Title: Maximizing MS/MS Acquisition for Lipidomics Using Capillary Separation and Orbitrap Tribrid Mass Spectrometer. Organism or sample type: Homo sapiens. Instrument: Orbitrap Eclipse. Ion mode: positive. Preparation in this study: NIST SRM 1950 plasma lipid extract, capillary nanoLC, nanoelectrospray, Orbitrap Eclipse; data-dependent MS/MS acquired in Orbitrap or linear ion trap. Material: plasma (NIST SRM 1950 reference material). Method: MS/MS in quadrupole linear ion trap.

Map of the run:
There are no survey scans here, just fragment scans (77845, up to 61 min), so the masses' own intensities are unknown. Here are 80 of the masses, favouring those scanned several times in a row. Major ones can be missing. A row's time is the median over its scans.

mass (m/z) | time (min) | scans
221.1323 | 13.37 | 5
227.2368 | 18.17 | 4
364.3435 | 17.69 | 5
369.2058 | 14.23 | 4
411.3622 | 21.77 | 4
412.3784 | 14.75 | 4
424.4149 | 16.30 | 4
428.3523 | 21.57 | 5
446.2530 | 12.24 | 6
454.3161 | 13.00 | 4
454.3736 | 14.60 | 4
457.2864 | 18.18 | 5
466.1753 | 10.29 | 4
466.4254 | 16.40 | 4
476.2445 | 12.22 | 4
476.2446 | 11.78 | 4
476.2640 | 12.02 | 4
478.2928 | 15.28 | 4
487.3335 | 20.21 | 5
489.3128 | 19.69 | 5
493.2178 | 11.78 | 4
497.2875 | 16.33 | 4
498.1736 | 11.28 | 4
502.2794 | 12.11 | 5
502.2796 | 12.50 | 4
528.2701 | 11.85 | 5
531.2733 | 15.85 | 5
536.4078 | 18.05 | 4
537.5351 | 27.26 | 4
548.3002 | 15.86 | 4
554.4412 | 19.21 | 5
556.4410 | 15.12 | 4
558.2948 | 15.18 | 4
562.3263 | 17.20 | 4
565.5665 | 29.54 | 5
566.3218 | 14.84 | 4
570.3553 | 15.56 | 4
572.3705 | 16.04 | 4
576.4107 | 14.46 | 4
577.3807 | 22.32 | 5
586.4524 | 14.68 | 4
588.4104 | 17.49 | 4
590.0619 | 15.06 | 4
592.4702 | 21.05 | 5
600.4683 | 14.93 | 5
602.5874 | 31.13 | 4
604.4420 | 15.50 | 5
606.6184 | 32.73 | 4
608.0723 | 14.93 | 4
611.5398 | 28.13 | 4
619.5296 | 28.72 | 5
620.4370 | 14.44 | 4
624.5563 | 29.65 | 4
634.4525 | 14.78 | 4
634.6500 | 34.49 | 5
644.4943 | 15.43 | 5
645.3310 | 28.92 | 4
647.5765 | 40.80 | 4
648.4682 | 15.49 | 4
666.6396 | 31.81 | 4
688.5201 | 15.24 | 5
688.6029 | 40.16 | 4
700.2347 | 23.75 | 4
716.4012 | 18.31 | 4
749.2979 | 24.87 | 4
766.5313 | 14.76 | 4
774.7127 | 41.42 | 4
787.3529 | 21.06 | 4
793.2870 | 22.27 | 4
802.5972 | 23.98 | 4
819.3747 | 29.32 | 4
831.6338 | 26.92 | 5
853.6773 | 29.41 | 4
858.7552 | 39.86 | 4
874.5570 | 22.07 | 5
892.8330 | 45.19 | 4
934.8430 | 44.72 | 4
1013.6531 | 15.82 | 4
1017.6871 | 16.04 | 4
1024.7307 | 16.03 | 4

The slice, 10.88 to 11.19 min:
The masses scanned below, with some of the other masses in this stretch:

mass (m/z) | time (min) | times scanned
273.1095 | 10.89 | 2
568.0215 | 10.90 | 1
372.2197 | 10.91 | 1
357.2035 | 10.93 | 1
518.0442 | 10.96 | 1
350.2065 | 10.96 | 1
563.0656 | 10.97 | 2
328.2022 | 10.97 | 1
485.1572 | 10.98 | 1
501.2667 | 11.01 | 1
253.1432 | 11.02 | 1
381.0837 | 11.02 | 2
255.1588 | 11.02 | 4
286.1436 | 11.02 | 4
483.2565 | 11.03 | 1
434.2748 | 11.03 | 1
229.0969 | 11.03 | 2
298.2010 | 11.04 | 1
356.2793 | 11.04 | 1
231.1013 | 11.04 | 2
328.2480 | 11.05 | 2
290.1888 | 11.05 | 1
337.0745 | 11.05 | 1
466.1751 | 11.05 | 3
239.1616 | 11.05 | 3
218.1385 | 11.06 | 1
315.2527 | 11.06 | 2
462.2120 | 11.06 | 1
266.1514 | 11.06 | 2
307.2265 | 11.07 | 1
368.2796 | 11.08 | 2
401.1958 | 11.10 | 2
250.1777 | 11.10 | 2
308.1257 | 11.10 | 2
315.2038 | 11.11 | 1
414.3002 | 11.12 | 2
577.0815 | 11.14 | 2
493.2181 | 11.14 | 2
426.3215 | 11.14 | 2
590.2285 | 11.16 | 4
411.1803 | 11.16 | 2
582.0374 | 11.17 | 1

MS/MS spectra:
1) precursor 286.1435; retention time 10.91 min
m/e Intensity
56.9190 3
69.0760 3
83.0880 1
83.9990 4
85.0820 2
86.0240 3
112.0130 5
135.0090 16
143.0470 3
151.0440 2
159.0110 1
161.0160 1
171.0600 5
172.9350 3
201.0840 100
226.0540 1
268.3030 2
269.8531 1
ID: The ion is C17H20NO3+. A better scan would help confirm this. Much of the strong signal is not assigned to this ion.

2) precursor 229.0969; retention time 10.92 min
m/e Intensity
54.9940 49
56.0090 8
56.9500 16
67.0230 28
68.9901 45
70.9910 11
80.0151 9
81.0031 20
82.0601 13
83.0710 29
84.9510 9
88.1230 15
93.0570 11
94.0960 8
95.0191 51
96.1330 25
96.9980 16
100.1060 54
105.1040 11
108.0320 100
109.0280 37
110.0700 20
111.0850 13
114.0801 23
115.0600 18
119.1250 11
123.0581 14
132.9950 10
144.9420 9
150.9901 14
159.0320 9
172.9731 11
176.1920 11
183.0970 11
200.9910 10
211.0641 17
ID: Unassigned.

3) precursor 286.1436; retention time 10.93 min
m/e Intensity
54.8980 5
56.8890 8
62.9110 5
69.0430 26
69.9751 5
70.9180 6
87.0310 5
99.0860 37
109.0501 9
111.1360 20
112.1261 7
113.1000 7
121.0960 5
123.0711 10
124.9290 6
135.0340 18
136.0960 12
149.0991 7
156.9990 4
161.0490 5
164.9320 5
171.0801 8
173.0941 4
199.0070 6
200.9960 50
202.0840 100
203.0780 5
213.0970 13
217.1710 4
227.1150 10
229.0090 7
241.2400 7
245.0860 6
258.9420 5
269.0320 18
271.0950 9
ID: Best ion formula, uncertain: C17H20NO3+. Much of the strong signal is not assigned to this ion.

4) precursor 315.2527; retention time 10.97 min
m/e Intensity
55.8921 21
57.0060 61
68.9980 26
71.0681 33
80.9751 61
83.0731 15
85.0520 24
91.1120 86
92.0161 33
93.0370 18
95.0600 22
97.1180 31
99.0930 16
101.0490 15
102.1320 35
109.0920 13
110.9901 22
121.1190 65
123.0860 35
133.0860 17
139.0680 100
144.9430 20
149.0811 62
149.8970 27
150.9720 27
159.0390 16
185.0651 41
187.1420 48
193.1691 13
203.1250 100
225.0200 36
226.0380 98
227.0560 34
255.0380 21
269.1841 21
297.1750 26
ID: Best ion formula, uncertain: C18H35O4+. Much of the strong signal is not assigned to this ion.

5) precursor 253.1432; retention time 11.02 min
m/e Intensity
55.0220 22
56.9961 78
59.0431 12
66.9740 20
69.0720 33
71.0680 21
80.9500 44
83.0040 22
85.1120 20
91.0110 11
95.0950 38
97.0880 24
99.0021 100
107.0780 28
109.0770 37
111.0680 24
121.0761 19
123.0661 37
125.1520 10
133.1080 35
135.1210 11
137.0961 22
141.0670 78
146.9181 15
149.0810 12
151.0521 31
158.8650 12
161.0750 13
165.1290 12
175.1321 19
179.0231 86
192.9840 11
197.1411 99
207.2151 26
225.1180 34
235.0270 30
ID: Not annotated.

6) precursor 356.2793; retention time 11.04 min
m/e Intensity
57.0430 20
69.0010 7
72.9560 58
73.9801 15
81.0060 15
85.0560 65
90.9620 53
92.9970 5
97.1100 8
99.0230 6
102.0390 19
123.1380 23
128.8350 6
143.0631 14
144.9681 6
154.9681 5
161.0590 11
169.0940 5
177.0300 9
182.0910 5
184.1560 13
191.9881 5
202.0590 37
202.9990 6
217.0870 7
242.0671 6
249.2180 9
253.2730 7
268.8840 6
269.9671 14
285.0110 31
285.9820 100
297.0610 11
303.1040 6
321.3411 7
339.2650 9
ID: Best ion formula, uncertain: C20H38NO4+. A better scan would help confirm this. Much of the strong signal is not assigned to this ion.

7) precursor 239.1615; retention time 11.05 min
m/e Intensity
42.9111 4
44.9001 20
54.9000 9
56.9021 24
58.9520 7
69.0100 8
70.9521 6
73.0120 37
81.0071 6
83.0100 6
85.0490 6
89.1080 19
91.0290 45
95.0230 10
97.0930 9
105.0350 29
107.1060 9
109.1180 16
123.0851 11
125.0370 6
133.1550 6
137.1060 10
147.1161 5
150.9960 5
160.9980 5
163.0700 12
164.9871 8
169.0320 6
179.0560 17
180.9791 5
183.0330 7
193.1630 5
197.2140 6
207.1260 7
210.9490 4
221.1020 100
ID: Best ion formula, uncertain: C12H24NaO3+. This spectrum alone may not be enough to confirm it. Much of the strong signal is not assigned to this ion.

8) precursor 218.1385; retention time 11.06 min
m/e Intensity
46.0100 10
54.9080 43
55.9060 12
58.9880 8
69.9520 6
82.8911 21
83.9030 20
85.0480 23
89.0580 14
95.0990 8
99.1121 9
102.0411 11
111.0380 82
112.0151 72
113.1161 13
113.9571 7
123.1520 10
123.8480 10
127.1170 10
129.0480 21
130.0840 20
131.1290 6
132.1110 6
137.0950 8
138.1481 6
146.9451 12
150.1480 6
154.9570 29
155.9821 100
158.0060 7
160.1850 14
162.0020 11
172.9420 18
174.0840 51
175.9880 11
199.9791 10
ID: Best ion formula, uncertain: C10H20NO4+. Much of the strong signal is not assigned to this ion.

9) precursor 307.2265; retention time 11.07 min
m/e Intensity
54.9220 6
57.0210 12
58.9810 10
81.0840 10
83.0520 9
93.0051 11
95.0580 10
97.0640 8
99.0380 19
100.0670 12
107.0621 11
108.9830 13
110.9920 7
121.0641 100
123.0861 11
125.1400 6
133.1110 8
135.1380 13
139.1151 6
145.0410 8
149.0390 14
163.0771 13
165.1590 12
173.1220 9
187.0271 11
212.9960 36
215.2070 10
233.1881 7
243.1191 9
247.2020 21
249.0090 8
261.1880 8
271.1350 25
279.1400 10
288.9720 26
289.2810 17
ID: Best ion formula, uncertain: C19H31O3+.

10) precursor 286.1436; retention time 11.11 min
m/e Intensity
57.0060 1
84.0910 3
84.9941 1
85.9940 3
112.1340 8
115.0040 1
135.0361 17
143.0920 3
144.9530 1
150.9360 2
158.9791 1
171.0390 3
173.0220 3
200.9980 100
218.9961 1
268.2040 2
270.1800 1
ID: The ion is C17H20NO3+. A better scan would help confirm this. Much of the strong signal is not assigned to this ion.

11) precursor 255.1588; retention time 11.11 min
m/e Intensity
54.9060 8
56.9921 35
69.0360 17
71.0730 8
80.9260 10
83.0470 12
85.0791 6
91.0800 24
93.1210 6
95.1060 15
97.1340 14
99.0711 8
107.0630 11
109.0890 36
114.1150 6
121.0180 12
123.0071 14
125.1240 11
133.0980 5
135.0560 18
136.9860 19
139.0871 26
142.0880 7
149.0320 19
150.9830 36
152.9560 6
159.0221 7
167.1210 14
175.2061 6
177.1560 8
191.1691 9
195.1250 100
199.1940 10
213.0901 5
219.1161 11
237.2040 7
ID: Best ion formula, uncertain: C14H23O4+. Another ion of the same compound would help confirm this. Much of the strong signal is not assigned to this ion.

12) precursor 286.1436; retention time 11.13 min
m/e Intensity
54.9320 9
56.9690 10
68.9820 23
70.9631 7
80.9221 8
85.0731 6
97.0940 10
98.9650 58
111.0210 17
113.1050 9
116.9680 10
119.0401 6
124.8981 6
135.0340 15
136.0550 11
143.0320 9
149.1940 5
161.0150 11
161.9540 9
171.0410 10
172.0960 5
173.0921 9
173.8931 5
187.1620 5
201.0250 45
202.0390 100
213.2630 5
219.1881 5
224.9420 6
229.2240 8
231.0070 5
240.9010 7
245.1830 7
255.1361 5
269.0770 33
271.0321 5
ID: The ion is C17H20NO3+. A better scan would help confirm this. Much of the strong signal is not assigned to this ion.

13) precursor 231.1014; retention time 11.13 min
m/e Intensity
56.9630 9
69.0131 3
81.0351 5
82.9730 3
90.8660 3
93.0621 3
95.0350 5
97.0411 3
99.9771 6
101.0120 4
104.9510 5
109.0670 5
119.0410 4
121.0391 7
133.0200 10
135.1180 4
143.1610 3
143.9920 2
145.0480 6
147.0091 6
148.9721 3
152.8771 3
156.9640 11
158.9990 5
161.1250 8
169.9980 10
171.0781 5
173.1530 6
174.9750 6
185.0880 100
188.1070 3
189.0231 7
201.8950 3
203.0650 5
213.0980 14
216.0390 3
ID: No annotation.

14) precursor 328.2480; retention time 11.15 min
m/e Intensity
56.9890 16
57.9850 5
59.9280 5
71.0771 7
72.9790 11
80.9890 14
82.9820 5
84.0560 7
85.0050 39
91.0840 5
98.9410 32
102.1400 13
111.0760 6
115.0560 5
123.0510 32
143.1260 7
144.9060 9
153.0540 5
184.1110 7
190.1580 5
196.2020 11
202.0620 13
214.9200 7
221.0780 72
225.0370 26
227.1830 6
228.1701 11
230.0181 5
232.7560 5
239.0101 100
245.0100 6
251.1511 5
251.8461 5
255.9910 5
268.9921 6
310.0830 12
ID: Best ion formula, uncertain: C18H34NO4+. Another ion of the same compound would help confirm this. Much of the strong signal is not assigned to this ion.

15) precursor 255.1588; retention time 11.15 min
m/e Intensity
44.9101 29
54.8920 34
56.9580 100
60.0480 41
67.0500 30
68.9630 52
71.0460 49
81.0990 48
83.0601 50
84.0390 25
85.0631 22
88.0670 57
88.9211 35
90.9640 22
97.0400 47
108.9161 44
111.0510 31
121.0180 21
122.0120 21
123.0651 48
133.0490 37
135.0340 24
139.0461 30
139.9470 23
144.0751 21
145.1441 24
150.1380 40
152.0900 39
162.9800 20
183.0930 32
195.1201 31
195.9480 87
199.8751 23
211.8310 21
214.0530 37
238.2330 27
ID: No confident match or formula.

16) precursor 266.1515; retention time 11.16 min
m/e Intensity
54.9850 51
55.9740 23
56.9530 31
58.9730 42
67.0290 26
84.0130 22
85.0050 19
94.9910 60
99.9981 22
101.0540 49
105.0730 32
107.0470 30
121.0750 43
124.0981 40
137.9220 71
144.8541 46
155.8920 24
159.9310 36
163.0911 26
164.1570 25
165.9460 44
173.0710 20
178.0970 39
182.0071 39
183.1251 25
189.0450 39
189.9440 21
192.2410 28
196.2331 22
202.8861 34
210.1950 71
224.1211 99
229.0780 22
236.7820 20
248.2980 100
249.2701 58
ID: Best ion formula, uncertain: C13H25KNO2+. Another ion of the same compound would help confirm this. Much of the strong signal is not assigned to this ion.

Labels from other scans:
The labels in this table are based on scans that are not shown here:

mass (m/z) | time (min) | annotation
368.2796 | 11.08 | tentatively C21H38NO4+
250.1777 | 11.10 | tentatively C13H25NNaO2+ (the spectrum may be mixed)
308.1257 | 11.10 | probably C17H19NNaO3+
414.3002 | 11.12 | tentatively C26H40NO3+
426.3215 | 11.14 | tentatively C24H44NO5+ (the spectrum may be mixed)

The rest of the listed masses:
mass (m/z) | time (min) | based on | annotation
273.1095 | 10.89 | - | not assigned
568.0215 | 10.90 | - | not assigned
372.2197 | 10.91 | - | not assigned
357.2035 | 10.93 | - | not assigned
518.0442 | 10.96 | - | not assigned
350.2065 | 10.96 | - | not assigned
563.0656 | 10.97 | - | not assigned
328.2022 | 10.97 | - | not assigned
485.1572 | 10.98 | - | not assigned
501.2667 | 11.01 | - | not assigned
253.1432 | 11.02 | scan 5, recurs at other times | not assigned (perhaps background, or a peak's tail)
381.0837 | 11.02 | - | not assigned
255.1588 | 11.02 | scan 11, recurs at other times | tentatively C14H23O4+ (the spectrum may be mixed) (perhaps background, or a peak's tail)
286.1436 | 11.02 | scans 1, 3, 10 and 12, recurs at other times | probably C17H20NO3+ (the spectrum may be mixed) (perhaps background, or a peak's tail)
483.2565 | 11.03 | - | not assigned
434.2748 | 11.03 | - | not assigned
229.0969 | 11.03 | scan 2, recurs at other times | not assigned (perhaps background, or a peak's tail)
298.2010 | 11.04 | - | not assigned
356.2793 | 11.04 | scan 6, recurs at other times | tentatively C20H38NO4+ (the spectrum may be mixed) (perhaps background, or a peak's tail)
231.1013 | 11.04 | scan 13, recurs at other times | not assigned (perhaps background, or a peak's tail)
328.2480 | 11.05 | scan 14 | tentatively C18H34NO4+ (the spectrum may be mixed)
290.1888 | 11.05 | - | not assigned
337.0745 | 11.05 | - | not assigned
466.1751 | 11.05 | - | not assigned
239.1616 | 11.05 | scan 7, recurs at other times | tentatively C12H24NaO3+ (the spectrum may be mixed) (perhaps background, or a peak's tail)
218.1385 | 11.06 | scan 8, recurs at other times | tentatively C10H20NO4+ (the spectrum may be mixed) (perhaps background, or a peak's tail)
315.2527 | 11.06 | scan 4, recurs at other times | tentatively C18H35O4+ (the spectrum may be mixed) (perhaps background, or a peak's tail)
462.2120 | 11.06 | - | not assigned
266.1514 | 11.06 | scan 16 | tentatively C13H25KNO2+ (the spectrum may be mixed)
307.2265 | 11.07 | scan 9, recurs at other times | tentatively C19H31O3+ (perhaps background, or a peak's tail)
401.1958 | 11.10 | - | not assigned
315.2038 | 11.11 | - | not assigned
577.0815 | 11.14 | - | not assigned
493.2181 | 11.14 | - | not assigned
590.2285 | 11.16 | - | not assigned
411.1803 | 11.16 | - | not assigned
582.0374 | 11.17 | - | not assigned